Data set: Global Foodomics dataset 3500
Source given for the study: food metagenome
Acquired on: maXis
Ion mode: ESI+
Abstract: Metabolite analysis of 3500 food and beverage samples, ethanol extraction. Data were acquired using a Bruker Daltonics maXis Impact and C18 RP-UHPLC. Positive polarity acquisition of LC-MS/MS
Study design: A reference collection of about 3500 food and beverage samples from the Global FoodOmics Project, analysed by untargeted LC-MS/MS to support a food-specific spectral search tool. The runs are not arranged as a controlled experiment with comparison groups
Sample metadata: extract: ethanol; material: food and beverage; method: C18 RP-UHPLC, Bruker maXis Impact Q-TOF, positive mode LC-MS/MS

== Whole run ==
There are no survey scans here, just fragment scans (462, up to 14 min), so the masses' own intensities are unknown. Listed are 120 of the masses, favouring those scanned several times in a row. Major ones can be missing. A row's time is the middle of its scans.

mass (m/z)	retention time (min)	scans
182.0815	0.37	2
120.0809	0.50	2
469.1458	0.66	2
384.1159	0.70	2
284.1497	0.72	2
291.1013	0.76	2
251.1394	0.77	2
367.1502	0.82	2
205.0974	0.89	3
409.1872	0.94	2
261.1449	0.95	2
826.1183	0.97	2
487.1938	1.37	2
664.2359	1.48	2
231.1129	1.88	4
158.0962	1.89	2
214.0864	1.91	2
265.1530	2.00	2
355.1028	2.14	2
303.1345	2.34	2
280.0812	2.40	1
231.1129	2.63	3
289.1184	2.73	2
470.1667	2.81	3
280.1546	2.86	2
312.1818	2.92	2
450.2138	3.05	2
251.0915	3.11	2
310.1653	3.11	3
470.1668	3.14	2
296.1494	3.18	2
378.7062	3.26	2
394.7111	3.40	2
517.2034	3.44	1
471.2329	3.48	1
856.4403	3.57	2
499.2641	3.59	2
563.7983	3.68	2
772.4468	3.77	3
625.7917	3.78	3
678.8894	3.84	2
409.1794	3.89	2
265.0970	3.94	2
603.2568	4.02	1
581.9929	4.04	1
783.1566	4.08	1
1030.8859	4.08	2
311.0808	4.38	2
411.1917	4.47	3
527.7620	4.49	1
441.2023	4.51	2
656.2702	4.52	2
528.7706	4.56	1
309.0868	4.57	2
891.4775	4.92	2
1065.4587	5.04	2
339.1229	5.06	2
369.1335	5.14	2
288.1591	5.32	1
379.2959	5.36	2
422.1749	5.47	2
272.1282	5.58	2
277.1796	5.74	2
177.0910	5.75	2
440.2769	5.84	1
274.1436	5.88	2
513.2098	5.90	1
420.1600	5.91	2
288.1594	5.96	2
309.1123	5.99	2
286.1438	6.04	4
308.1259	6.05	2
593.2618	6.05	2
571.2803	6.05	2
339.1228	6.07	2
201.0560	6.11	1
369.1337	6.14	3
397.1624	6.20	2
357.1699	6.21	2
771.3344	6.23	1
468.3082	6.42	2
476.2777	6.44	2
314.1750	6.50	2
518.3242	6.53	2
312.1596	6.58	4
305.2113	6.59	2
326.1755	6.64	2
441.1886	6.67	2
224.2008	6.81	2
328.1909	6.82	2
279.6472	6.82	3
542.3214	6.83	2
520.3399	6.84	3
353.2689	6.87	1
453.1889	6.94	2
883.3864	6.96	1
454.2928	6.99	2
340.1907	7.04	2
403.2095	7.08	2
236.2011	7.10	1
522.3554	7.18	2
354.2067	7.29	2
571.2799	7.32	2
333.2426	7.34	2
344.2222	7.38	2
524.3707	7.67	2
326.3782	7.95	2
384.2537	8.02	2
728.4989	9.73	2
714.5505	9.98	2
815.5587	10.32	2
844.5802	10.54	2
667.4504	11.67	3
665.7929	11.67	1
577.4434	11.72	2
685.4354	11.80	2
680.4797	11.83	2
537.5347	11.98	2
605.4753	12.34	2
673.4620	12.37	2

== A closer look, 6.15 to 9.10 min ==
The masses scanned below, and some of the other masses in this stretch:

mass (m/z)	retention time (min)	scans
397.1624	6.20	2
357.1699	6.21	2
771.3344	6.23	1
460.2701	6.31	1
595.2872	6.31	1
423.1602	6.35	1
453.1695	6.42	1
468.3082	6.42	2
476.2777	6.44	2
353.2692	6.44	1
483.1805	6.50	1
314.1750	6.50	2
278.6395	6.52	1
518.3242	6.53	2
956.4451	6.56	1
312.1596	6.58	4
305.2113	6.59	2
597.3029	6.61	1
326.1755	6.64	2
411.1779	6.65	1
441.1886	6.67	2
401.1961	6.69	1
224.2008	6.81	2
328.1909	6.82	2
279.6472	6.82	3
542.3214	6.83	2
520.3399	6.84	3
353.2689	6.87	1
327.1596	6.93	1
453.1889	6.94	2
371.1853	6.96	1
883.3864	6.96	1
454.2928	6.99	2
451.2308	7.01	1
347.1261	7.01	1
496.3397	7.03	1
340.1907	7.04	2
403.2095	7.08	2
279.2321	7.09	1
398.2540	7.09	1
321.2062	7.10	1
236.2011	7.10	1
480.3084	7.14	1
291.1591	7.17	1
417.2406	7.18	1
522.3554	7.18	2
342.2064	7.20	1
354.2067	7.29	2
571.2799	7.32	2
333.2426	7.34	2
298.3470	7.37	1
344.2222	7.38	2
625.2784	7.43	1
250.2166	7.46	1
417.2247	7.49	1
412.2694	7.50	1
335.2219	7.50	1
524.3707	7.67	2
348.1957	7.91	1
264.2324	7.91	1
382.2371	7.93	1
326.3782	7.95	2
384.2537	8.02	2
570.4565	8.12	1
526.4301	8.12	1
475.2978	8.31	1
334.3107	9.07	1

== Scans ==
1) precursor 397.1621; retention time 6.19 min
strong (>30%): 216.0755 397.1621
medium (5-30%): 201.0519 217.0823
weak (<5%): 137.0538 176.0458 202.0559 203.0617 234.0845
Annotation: Putatively 4-[2-(2,6-dimethoxy-4-prop-2-enylphenoxy)-1-hydroxypropyl]-2-methoxyphenol (C21H26O6, [M+Na]+): C=CCc1cc(OC)c(OC(C)C(O)c2ccc(O)c(OC)c2)c(OC)c1

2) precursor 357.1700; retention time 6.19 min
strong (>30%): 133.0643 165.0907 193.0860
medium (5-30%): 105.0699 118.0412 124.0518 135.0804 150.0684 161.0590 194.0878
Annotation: Peaks explained: 193.0860 C11H13O3+, 165.0907 C10H13O2+, 133.0643 C9H9O+, 105.0699 C8H9+. Putatively 4-[2-(2,6-dimethoxy-4-prop-2-enylphenoxy)-1-hydroxypropyl]-2-methoxyphenol (C21H26O6, [M+H-H2O]+): C=CCc1cc(OC)c(OC(C)C(O)c2ccc(O)c(OC)c2)c(OC)c1

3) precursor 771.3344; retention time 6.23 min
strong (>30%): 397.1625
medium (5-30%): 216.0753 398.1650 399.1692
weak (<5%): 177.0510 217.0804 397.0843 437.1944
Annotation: Appears at about the same time as scan 1, and together they fit one molecule, C21H26O6, as [M+Na]+ there and [2M+Na]+ here. So this ion is probably C42H52NaO12+.

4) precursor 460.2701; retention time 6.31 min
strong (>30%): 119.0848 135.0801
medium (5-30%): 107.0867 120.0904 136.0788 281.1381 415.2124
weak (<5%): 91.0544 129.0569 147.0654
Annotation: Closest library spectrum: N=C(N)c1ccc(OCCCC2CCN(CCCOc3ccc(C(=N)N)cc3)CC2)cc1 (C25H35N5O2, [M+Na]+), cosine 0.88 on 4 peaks; too weak to name it. By mass alone: 119.0848 C9H11+.

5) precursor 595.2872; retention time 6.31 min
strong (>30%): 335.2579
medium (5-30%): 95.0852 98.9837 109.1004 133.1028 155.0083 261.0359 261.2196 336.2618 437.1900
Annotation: Assigned product ions: 335.2579 C21H35O3+, 261.0359 C6H14O9P+, 98.9837 H4O4P+. Probably LPI 18:3, C27H47O12P, as [M+H]+. (p = 0.77)

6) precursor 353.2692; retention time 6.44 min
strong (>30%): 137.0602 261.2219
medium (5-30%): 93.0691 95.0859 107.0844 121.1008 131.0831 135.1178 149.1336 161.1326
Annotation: Peaks explained: 261.2219 C18H29O+, 137.0602 C8H9O2+, 121.1008 C9H13+, 95.0859 C7H11+. Likely formula C21H36O4 ([M+H]+, ion C21H37O4+). (p = 0.88)

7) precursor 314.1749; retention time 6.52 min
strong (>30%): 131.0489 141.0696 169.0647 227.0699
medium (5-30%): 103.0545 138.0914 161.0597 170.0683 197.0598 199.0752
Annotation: Fragments: 227.0699 C14H11O3+, 199.0752 C13H11O2+, 197.0598 C13H9O2+, 169.0647 C12H9O+, 141.0696 C11H9+, 131.0489 C9H7O+. Ion formula C19H24NO3+; adduct and structure open. (p = 1.00) Likely class: Benzodioxoles.

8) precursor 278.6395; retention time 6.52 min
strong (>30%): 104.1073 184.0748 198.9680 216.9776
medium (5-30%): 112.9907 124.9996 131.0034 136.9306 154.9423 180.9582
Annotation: Not annotated.

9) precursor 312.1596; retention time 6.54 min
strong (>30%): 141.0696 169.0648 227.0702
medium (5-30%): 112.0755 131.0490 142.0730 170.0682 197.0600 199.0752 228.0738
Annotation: Assigned product ions: 227.0702 C14H11O3+, 199.0752 C13H11O2+, 197.0600 C13H9O2+, 169.0648 C12H9O+, 141.0696 C11H9+, 131.0490 C9H7O+. Ion formula C19H22NO3+; adduct and structure open. (p = 1.00)

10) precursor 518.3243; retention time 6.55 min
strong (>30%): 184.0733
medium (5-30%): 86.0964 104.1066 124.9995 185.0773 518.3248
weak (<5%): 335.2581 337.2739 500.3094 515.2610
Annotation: Assigned ions: 184.0733 C5H15NO4P+, 124.9995 C2H6O4P+, 104.1066 C5H14NO+, 86.0964 C5H12N+. Lipid: LPC 18:3 (C26H48NO7P, [M+H]+).

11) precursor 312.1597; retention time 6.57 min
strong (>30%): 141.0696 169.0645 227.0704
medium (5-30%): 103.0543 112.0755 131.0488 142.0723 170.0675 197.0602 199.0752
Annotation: Fragments: 227.0704 C14H11O3+, 197.0602 C13H9O2+, 169.0645 C12H9O+, 141.0696 C11H9+. Ion formula C19H22NO3+; adduct and structure open. (p = 1.00)

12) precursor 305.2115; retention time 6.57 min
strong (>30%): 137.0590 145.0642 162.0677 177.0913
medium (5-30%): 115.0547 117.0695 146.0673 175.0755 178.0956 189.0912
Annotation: Peaks explained: 177.0913 C11H13O2+, 145.0642 C10H9O+. Ion formula C19H29O3+; adduct and structure open. (p = 1.00)

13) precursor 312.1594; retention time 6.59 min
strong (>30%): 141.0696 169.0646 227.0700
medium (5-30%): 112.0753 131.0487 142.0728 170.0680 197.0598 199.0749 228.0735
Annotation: Assigned ions: 227.0700 C14H11O3+, 199.0749 C13H11O2+, 197.0598 C13H9O2+, 169.0646 C12H9O+, 141.0696 C11H9+, 131.0487 C9H7O+. Ion formula C19H22NO3+; adduct and structure open. (p = 1.00)

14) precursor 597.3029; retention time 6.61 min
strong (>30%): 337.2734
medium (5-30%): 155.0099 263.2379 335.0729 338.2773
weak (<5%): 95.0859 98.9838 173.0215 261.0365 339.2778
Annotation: Fragments: 337.2734 C21H37O3+, 335.0729 C9H20O11P+, 263.2379 C18H31O+, 261.0365 C6H14O9P+, 173.0215 C3H10O6P+, 155.0099 C3H8O5P+. A weak lead: LPI 18:2, C27H49O12P, [M+H]+. (p = 0.67)

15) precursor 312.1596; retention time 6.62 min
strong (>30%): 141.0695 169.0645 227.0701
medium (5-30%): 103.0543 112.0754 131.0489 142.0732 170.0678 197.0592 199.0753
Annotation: Fragments: 227.0701 C14H11O3+, 199.0753 C13H11O2+, 197.0592 C13H9O2+, 169.0645 C12H9O+, 141.0695 C11H9+, 131.0489 C9H7O+. Ion formula C19H22NO3+; adduct and structure open. (p = 1.00) Likely class: Benzodioxoles.

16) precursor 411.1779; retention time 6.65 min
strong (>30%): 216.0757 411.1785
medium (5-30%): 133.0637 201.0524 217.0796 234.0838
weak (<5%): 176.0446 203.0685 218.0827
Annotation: Likely formula C22H28O6 ([M+Na]+, ion C22H28NaO6+). (p = 0.96)

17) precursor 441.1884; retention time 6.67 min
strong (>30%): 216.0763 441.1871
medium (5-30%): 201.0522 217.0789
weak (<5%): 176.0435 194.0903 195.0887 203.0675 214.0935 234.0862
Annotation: Assigned product ions: 203.0675 C10H12NaO3+, 201.0522 C10H10NaO3+. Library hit: 2-(4-Allyl-2,6-dimethoxyphenoxy)-1-(3,4,5-trimethoxyphenyl)-1-propanol; C23H30O7; [M+Na]+; C=CCc1cc(OC)c(OC(C)C(O)c2cc(OC)c(OC)c(OC)c2)c(OC)c1.

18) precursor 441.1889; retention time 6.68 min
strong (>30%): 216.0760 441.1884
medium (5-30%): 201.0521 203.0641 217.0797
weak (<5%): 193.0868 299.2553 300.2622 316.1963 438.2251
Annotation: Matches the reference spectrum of 2-(4-Allyl-2,6-dimethoxyphenoxy)-1-(3,4,5-trimethoxyphenyl)-1-propanol. Formula C23H30O7, ion [M+Na]+, structure C=CCc1cc(OC)c(OC(C)C(O)c2cc(OC)c(OC)c(OC)c2)c(OC)c1.

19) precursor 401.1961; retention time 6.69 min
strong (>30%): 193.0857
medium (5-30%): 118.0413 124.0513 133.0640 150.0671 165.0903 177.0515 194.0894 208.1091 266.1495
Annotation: Assigned product ions: 193.0857 C11H13O3+, 165.0903 C10H13O2+, 133.0640 C9H9O+. Level 2: 2-(4-Allyl-2,6-dimethoxyphenoxy)-1-(3,4,5-trimethoxyphenyl)-1-propanol | C23H30O7 | [M+H-H2O]+ | C=CCc1cc(OC)c(OC(C)C(O)c2cc(OC)c(OC)c(OC)c2)c(OC)c1

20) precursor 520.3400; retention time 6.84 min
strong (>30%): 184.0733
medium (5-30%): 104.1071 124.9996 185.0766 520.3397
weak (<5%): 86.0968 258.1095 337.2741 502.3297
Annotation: Assigned ions: 184.0733 C5H15NO4P+, 104.1071 C5H14NO+. lysophosphatidylcholine; LPC 18:2; C26H50NO7P; [M+H]+. Double-bond position and branching are not determined.

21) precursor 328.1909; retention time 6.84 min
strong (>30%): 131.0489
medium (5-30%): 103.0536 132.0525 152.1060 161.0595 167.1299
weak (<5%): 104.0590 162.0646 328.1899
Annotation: Assigned ions: 161.0595 C10H9O2+, 131.0489 C9H7O+. Ion formula C20H26NO3+; adduct and structure open. (p = 1.00)

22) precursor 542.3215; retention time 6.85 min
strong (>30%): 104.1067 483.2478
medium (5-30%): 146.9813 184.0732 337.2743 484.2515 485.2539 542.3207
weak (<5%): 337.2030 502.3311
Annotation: Comes out with scan 20, and together they fit one molecule, C26H50NO7P, as [M+H]+ there and [M+Na]+ here. The ion is then C26H50NNaO7P+.

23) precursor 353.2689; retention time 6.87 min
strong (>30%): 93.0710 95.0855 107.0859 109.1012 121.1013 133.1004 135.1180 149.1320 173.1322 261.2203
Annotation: Fragment formulas: 261.2203 C18H29O+, 173.1322 C13H17+, 149.1320 C11H17+, 121.1013 C9H13+, 109.1012 C8H13+, 95.0855 C7H11+. Likely formula C21H36O4 ([M+H]+, ion C21H37O4+). (p = 0.97) Likely class: Fatty Acyls.

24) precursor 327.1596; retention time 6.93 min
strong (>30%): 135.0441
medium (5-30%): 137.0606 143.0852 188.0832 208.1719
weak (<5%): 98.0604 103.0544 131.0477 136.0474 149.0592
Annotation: Assigned product ions: 143.0852 C11H11+, 135.0441 C8H7O2+. Likely formula C20H22O4 ([M+H]+, ion C20H23O4+). (p = 0.75)

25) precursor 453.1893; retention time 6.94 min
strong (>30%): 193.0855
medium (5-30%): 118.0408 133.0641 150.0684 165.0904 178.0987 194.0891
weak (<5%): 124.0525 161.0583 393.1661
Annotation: Fragments: 193.0855 C11H13O3+, 165.0904 C10H13O2+, 133.0641 C9H9O+. Neutral formula C24H30O7 ([M+Na]+); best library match 2-(4-Allyl-2,6-dimethoxyphenoxy)-1-(3,4-dimethoxyphenyl)propyl acetate, SMILES C=CCc1cc(OC)c(OC(C)C(OC(C)=O)c2ccc(OC)c(OC)c2)c(OC)c1.

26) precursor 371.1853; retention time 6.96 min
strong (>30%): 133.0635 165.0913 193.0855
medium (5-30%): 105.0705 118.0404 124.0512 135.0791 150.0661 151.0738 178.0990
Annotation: Best ion formula, uncertain: C22H27O5+. This ion alone may not settle the call. (p = 0.87)

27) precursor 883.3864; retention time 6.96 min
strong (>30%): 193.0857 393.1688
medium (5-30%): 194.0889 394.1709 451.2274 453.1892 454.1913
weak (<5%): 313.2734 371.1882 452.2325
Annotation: Appears at about the same time as scan 25, and the two masses fit one molecule, C24H30O7, as [M+Na]+ there and [2M+Na]+ here. The ion is then C48H60NaO14+.

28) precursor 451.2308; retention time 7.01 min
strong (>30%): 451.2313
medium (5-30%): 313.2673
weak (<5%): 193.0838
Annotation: Ion formula C22H36NaO8+; adduct and structure open. This ion alone may not settle the call.

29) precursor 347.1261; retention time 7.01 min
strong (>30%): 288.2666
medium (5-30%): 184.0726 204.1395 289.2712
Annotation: Best ion formula, uncertain: C20H20NaO4+.

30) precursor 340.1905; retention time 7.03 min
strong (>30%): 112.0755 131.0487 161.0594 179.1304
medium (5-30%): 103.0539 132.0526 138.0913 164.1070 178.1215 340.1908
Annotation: Ion formula C21H26NO3+; adduct and structure open. (p = 0.99)

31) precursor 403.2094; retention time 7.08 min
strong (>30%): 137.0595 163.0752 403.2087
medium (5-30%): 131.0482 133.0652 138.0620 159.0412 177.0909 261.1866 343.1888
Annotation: Peaks explained: 177.0909 C11H13O2+, 163.0752 C10H11O2+, 137.0595 C8H9O2+. [M+Na]+ of C21H32O6; probably Diacetoxy-6-gingerdiol, CCCCCC(CC(CCc1ccc(O)c(OC)c1)OC(C)=O)OC(C)=O or a near isomer. (p = 0.77)

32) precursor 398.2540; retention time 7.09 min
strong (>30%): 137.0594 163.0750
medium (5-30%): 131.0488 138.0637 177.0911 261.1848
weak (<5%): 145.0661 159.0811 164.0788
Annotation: Elutes with scan 31, and together they fit one molecule, C21H32O6, as [M+Na]+ there and [M+NH4]+ here. Peaks explained: 163.0750 C10H11O2+, 137.0594 C8H9O2+, 131.0488 C9H7O+. [M+NH4]+ of C21H32O6; a weak lead is Diacetoxy-6-gingerdiol, CCCCCC(CC(CCc1ccc(O)c(OC)c1)OC(C)=O)OC(C)=O or something close to it. (p = 0.65)

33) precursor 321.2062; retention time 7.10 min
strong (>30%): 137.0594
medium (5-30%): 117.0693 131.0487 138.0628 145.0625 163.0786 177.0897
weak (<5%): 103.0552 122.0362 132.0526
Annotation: Formula candidates: C19H29O4+, score 0.77. Top candidate: [M+H]+ of C19H28O4. Under C19H29O4+: peaks explained: 137.0594 C8H9O2+, 131.0487 C9H7O+, 117.0693 C9H9+.

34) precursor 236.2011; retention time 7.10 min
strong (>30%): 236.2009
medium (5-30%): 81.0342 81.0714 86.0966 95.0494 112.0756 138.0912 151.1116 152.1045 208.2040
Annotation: Assigned product ions: 151.1116 C10H15O+, 138.0912 C8H12NO+, 112.0756 C6H10NO+. Probably FA 10:2 amide of piperidine, C15H25NO, as [M+H]+. (p = 0.76)

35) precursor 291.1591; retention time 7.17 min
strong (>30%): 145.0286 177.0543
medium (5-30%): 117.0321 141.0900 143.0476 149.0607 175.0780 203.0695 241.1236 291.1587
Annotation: Tentatively [6]-Dehydrogingerdione, CCCCCC(=O)CC(=O)C=Cc1ccc(O)c(OC)c1 (C17H22O4, [M+H]+). A better scan would help confirm this. (p = 0.59).
Ranked candidates for C17H22O4 [M+H]+:
[6]-Dehydrogingerdione, CCCCCC(=O)CC(=O)C=Cc1ccc(O)c(OC)c1 (0.59)
none of these (0.41)

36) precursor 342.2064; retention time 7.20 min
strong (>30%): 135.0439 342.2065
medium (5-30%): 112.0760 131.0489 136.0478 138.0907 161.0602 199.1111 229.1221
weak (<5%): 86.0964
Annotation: Fragments: 229.1221 C15H17O2+, 135.0439 C8H7O2+, 131.0489 C9H7O+. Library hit: Pipernonaline; C21H27NO3; [M+H]+; O=C(C=CCCCCC=Cc1ccc2c(c1)OCO2)N1CCCCC1.

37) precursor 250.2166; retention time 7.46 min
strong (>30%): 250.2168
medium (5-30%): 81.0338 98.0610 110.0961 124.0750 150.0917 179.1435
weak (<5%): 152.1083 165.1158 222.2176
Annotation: Peaks explained: 124.0750 C7H10NO+, 81.0338 C5H5O+. Ion formula C16H28NO+; adduct and structure open. (p = 1.00)

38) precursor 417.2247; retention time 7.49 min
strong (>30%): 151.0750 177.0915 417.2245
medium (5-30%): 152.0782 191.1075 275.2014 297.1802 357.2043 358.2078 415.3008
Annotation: Assigned product ions: 275.2014 C18H27O2+, 177.0915 C11H13O2+, 151.0750 C9H11O2+. [M+Na]+ of C22H34O6; probably CCCCCC(CC(CCc1ccc(OC)c(OC)c1)OC(C)=O)OC(C)=O or a near isomer. (p = 0.73) Likely class: Fatty Acyls.

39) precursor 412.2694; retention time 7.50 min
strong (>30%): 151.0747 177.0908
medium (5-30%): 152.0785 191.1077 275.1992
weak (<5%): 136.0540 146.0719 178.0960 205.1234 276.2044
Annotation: Appears at about the same time as scan 38, and the two masses fit one molecule, C22H34O6, as [M+Na]+ there and [M+NH4]+ here. [M+NH4]+ of C22H34O6; probably CCCCCC(CC(CCc1ccc(OC)c(OC)c1)OC(C)=O)OC(C)=O or a near isomer. (p = 0.76)

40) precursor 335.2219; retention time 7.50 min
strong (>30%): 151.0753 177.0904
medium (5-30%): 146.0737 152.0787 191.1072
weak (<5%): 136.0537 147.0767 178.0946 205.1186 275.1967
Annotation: Best ion formula, uncertain: C20H31O4+. This ion alone may not settle the call. (p = 0.67)

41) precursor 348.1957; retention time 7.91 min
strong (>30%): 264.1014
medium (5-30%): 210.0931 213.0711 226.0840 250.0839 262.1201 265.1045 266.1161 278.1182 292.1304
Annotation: Formula candidates: C23H26NO2+, score 0.70. Top candidate: [M+H]+ of C23H25NO2. Under C23H26NO2+: assigned product ions: 278.1182 C18H16NO2+, 266.1161 C17H16NO2+, 264.1014 C17H14NO2+.

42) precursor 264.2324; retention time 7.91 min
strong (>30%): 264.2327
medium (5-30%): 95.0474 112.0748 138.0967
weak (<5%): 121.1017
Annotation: Peaks explained: 121.1017 C9H13+, 112.0748 C6H10NO+. Likely formula C17H29NO ([M+H]+, ion C17H30NO+). (p = 0.75).
Ranked candidates for C17H29NO [M+H]+:
5,9,13-trimethyltetradeca-4,8,12-trienamide, CC(C)=CCCC(C)=CCCC(C)=CCCC(N)=O (0.12)
N,N,3,7,11-pentamethyldodeca-2,6,10-trienamide, CC(C)=CCCC(C)=CCCC(C)=CC(=O)N(C)C (0.04)
N-cycloundecyl-2-ethenylbut-2-enamide, C=CC(=CC)C(=O)NC1CCCCCCCCCC1 (0.03)
none of these (0.81)

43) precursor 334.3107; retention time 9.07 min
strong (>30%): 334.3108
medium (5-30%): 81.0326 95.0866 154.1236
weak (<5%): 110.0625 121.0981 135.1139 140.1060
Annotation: Ion formula C22H40NO+; adduct and structure open. A better scan would help confirm this.

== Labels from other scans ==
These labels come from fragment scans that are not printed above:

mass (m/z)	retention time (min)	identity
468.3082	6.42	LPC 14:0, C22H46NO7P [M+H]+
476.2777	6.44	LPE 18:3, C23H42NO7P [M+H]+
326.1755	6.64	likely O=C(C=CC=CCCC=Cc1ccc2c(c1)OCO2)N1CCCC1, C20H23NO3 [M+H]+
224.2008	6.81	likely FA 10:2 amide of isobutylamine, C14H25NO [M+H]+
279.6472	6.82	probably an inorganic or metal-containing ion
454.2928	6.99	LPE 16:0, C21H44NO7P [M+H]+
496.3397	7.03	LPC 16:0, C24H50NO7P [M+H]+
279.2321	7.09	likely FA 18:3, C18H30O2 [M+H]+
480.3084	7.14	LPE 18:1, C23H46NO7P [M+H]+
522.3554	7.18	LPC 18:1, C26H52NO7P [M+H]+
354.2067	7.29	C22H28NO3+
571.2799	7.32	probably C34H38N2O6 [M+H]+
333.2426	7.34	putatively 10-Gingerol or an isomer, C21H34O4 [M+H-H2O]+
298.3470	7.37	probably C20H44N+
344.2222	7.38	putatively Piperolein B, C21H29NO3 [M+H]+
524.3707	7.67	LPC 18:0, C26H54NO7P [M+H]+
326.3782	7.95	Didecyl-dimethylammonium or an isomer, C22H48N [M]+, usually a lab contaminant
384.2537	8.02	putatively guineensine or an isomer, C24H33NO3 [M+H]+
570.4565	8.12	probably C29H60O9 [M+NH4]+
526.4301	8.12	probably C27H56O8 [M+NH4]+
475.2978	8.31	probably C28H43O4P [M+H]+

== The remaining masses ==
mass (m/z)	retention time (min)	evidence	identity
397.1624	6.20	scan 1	putatively 4-[2-(2,6-dimethoxy-4-prop-2-enylphenoxy)-1-hydroxypropyl]-2-methoxyphenol, C21H26O6 [M+Na]+
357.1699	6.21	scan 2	putatively 4-[2-(2,6-dimethoxy-4-prop-2-enylphenoxy)-1-hydroxypropyl]-2-methoxyphenol, C21H26O6 [M+H-H2O]+
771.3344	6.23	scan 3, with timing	probably [2M+Na]+ of the molecule that gives 397.1624 (C21H26O6)
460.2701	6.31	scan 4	no label
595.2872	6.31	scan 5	likely LPI 18:3, C27H47O12P [M+H]+
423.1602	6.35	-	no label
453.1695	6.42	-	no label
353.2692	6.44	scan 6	probably C21H36O4 [M+H]+
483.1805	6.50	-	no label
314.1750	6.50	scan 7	C19H24NO3+
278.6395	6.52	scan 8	no label
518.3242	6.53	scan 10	LPC 18:3, C26H48NO7P [M+H]+
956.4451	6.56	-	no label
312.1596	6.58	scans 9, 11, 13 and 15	C19H22NO3+
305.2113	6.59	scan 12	C19H29O3+
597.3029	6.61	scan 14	tentatively LPI 18:2, C27H49O12P [M+H]+
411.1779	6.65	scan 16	probably C22H28O6 [M+Na]+
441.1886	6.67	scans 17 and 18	putatively 2-(4-Allyl-2,6-dimethoxyphenoxy)-1-(3,4,5-trimethoxyphenyl)-1-propanol, C23H30O7 [M+Na]+
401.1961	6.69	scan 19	putatively 2-(4-Allyl-2,6-dimethoxyphenoxy)-1-(3,4,5-trimethoxyphenyl)-1-propanol, C23H30O7 [M+H-H2O]+
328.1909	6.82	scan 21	C20H26NO3+
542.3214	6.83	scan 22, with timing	probably [M+Na]+ of the molecule that gives 520.3399 (LPC 18:2)
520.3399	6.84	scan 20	LPC 18:2, C26H50NO7P [M+H]+
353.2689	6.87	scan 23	probably C21H36O4 [M+H]+
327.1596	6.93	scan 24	probably C20H22O4 [M+H]+
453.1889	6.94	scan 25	putatively 2-(4-Allyl-2,6-dimethoxyphenoxy)-1-(3,4-dimethoxyphenyl)propyl acetate, C24H30O7 [M+Na]+
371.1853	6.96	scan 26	tentatively C22H27O5+
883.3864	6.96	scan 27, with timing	probably [2M+Na]+ of the molecule that gives 453.1889 (C24H30O7)
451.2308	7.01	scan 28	probably C22H36NaO8+
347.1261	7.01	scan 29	tentatively C20H20NaO4+
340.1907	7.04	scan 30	C21H26NO3+
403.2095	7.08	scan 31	likely Diacetoxy-6-gingerdiol or an isomer, C21H32O6 [M+Na]+
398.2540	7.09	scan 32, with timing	probably [M+NH4]+ of the molecule that gives 403.2095 (likely Diacetoxy-6-gingerdiol or an isomer)
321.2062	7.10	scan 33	no label
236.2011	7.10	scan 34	likely FA 10:2 amide of piperidine, C15H25NO [M+H]+
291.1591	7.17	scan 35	tentatively [6]-Dehydrogingerdione, C17H22O4 [M+H]+
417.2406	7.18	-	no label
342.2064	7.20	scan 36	putatively Pipernonaline, C21H27NO3 [M+H]+
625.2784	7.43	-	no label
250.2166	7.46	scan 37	C16H28NO+
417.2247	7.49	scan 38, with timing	probably [M+Na]+ of the molecule that gives 412.2694 (likely CCCCCC(CC(CCc1ccc(OC)c(OC)c1)OC(C)=O)OC(C)=O or an isomer)
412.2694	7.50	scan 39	likely CCCCCC(CC(CCc1ccc(OC)c(OC)c1)OC(C)=O)OC(C)=O or an isomer, C22H34O6 [M+NH4]+
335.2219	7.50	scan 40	tentatively C20H31O4+
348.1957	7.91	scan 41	no label
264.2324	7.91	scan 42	probably C17H29NO [M+H]+
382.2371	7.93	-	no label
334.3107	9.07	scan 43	probably C22H40NO+

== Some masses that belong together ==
- At 6.20 min, 2 masses probably come from one molecule, putatively 4-[2-(2,6-dimethoxy-4-prop-2-enylphenoxy)-1-hydroxypropyl]-2-methoxyphenol (C21H26O6): 397.1624 [M+Na]+ and 771.3344 [2M+Na]+.
- At 6.84 min, 2 masses probably come from one molecule, LPC 18:2 (C26H50NO7P): 520.3399 [M+H]+ and 542.3214 [M+Na]+.
- At 6.94 min, 2 masses probably come from one molecule, putatively 2-(4-Allyl-2,6-dimethoxyphenoxy)-1-(3,4-dimethoxyphenyl)propyl acetate (C24H30O7): 453.1889 [M+Na]+ and 883.3864 [2M+Na]+.
- At 7.08 min, 2 masses probably come from one molecule, likely Diacetoxy-6-gingerdiol or an isomer (C21H32O6): 403.2095 [M+Na]+ and 398.2540 [M+NH4]+.
- At 7.50 min, 2 masses probably come from one molecule, likely CCCCCC(CC(CCc1ccc(OC)c(OC)c1)OC(C)=O)OC(C)=O or an isomer (C22H34O6): 412.2694 [M+NH4]+ and 417.2247 [M+Na]+.